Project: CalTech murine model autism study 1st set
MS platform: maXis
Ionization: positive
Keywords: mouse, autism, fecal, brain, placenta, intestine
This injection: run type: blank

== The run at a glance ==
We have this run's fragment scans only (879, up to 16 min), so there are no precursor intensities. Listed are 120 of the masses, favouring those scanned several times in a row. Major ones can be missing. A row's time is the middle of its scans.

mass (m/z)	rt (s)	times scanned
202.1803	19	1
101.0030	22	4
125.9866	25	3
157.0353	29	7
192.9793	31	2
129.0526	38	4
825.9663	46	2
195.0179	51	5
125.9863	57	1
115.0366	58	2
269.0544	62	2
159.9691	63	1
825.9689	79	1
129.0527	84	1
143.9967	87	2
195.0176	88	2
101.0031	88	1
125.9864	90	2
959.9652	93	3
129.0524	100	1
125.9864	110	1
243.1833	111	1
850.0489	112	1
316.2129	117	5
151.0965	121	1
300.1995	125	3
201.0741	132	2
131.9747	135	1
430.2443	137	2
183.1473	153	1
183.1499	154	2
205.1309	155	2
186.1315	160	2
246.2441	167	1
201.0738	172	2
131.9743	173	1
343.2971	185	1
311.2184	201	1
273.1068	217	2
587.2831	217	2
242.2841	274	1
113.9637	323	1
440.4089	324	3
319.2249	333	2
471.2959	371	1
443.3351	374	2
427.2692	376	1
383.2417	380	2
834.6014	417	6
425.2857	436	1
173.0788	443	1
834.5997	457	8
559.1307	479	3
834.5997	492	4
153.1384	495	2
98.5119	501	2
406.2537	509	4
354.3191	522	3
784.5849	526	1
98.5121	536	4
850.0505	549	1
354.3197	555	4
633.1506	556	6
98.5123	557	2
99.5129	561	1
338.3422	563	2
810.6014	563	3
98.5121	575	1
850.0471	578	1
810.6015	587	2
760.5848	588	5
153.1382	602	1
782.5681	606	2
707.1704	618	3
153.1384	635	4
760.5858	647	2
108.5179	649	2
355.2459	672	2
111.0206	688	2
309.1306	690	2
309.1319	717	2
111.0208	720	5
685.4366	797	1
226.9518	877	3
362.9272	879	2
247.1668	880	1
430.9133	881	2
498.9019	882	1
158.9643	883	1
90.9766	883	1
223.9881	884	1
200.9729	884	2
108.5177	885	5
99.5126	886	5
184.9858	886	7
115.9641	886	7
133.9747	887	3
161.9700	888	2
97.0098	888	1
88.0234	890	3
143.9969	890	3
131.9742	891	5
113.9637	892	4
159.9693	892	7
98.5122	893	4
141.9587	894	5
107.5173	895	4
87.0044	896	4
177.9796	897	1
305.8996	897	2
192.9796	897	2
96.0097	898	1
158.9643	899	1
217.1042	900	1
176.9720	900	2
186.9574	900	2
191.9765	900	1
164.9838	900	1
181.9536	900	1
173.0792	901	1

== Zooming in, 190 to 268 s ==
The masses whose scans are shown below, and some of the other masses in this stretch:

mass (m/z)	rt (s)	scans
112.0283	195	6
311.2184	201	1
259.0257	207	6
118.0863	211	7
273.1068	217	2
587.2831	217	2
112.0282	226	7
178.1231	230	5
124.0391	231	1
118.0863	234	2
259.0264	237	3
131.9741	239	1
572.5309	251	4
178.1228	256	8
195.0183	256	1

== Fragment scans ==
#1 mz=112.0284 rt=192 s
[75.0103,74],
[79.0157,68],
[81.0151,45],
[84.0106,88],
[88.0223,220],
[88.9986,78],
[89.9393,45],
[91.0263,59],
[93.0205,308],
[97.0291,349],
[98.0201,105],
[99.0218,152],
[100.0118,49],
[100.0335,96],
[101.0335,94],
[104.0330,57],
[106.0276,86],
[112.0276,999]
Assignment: No confident formula. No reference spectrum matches.

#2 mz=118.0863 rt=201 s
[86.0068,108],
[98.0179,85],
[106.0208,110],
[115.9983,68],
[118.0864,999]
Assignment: Ion formula probably C5H12NO2+.

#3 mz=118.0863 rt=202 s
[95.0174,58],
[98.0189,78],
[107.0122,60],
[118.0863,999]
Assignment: Ion formula probably C5H12NO2+.

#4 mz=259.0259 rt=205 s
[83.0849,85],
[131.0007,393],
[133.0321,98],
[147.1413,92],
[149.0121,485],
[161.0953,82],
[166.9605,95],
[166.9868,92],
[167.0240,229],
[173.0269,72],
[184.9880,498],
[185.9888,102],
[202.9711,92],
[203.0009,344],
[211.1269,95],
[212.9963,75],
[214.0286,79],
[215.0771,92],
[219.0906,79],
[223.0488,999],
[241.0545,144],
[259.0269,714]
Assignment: Likely iron adduct ion: FeC9H15O5+. A better scan would help confirm this. (p = 0.67)

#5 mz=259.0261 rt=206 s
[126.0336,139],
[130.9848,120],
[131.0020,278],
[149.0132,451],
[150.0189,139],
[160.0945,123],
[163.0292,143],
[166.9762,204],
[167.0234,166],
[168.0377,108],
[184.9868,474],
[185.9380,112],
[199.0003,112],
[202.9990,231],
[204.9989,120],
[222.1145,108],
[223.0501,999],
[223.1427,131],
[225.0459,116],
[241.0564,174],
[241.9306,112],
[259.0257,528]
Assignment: Likely iron adduct ion: FeC9H15O5+. A better scan would help confirm this. (p = 0.60)

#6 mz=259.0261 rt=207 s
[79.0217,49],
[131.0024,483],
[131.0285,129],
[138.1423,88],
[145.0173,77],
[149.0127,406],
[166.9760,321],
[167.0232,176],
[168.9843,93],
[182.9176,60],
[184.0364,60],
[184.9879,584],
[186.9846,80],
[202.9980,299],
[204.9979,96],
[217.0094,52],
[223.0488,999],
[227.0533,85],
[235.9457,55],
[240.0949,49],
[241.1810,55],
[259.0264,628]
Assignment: Likely metal adduct ion. (p = 0.63)

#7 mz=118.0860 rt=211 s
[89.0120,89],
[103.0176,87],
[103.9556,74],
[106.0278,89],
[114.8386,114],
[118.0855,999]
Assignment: Ion formula probably C5H12NO2+.

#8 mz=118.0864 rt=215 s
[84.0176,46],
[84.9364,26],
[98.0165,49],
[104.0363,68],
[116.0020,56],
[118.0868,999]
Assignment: Ion formula probably C5H12NO2+.

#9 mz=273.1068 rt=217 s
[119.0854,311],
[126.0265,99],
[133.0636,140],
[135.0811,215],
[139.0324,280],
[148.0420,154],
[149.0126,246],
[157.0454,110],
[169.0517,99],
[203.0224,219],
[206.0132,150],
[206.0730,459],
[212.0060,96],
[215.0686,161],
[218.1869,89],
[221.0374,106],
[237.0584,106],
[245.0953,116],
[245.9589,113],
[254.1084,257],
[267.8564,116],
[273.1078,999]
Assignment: No confident formula. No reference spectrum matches.

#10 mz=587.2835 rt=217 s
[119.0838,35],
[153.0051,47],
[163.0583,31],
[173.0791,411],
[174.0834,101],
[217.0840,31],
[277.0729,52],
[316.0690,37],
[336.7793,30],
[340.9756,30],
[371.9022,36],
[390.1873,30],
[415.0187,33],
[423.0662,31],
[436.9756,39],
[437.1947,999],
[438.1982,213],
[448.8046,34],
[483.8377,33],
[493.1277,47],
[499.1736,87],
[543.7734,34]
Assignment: Ion formula probably C32H43O10+. (p = 0.54).
Peak formulas, by exact mass: m/z 173.0791 C8H13O4+ | m/z 437.1947 C26H29O6+

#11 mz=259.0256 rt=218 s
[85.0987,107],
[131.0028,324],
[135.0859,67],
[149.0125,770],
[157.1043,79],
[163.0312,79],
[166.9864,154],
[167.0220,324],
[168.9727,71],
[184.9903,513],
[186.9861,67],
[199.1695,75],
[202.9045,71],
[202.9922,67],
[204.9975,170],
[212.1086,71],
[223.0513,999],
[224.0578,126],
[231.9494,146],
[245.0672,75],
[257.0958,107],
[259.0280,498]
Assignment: Likely metal adduct ion. (p = 0.63)

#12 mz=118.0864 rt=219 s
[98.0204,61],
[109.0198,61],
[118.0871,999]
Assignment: Ion formula probably C5H12NO2+. A better scan would help confirm this.

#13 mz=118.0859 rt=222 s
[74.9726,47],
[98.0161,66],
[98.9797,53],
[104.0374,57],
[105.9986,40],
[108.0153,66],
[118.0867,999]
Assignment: Ion formula probably C5H12NO2+.

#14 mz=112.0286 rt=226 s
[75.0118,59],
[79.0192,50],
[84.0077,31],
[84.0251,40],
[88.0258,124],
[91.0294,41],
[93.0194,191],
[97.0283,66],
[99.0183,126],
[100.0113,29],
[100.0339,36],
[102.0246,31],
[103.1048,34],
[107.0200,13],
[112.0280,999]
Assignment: No confident formula. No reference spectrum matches.

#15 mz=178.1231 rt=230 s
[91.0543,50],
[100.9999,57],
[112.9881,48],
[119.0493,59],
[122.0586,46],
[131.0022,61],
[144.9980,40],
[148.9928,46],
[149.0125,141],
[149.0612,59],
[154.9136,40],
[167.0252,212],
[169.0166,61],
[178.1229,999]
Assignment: Ion formula probably C11H16NO+. A better scan would help confirm this.

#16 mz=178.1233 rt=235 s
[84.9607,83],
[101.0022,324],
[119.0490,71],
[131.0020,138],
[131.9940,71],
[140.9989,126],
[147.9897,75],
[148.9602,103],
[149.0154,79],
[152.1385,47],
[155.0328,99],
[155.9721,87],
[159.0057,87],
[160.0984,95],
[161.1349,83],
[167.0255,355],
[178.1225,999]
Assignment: Ion formula probably C11H16NO+. A better scan would help confirm this.

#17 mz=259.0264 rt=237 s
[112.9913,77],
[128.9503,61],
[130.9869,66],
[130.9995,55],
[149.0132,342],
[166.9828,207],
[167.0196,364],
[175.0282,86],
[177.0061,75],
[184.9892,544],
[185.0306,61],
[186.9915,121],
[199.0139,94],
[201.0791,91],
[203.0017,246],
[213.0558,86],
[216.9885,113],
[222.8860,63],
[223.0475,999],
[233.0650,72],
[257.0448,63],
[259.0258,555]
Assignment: Likely metal adduct ion. (p = 0.63)

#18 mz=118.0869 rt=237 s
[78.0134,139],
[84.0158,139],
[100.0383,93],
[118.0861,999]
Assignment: Ion formula probably C5H12NO2+. A better scan would help confirm this.

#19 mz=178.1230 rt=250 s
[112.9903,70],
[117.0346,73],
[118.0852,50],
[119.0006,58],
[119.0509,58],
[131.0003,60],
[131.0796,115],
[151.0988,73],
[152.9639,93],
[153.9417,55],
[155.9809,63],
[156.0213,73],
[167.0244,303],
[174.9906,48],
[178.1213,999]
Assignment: Ion formula probably C11H16NO+. A better scan would help confirm this.

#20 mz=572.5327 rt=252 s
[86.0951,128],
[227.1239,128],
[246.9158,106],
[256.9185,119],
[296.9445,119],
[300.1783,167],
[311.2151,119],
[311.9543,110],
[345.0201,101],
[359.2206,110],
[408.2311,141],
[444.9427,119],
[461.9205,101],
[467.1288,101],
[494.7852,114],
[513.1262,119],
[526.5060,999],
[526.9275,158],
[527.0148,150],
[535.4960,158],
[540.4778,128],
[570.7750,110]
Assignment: No confident formula. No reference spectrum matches.

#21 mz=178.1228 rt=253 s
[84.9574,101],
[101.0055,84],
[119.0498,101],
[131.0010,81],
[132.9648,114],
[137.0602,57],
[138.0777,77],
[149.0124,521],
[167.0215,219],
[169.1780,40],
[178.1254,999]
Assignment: Neutral losses: C3H9N to 119.0498. No confident formula. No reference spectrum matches.

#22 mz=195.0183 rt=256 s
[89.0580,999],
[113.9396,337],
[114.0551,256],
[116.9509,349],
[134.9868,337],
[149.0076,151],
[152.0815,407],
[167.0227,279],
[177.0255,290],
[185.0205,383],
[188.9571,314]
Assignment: Neutral losses: CO to 167.0227. No confident formula. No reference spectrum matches.

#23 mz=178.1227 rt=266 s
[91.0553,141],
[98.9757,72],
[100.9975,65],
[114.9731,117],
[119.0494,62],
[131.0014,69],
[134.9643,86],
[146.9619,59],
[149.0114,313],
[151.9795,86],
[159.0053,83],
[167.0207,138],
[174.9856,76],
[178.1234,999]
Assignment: Ion formula probably C11H16NO+.

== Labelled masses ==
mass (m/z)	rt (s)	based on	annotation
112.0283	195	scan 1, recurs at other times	not assigned (perhaps background, or a peak's tail)
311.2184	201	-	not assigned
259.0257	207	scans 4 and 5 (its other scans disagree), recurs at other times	probably an iron adduct ion (perhaps background, or a peak's tail)
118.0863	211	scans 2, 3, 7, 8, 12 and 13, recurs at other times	tentatively C5H12NO2+ (perhaps background, or a peak's tail)
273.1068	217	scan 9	not assigned
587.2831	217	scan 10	tentatively C32H43O10+
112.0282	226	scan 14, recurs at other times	not assigned (perhaps background, or a peak's tail)
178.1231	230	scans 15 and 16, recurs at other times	tentatively C11H16NO+ (perhaps background, or a peak's tail)
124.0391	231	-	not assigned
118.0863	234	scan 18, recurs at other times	tentatively C5H12NO2+ (perhaps background, or a peak's tail)
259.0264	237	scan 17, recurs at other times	probably a metal adduct ion (perhaps background, or a peak's tail)
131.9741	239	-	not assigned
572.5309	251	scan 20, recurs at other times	not assigned (perhaps background, or a peak's tail)
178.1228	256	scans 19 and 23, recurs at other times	tentatively C11H16NO+ (perhaps background, or a peak's tail)
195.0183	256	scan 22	not assigned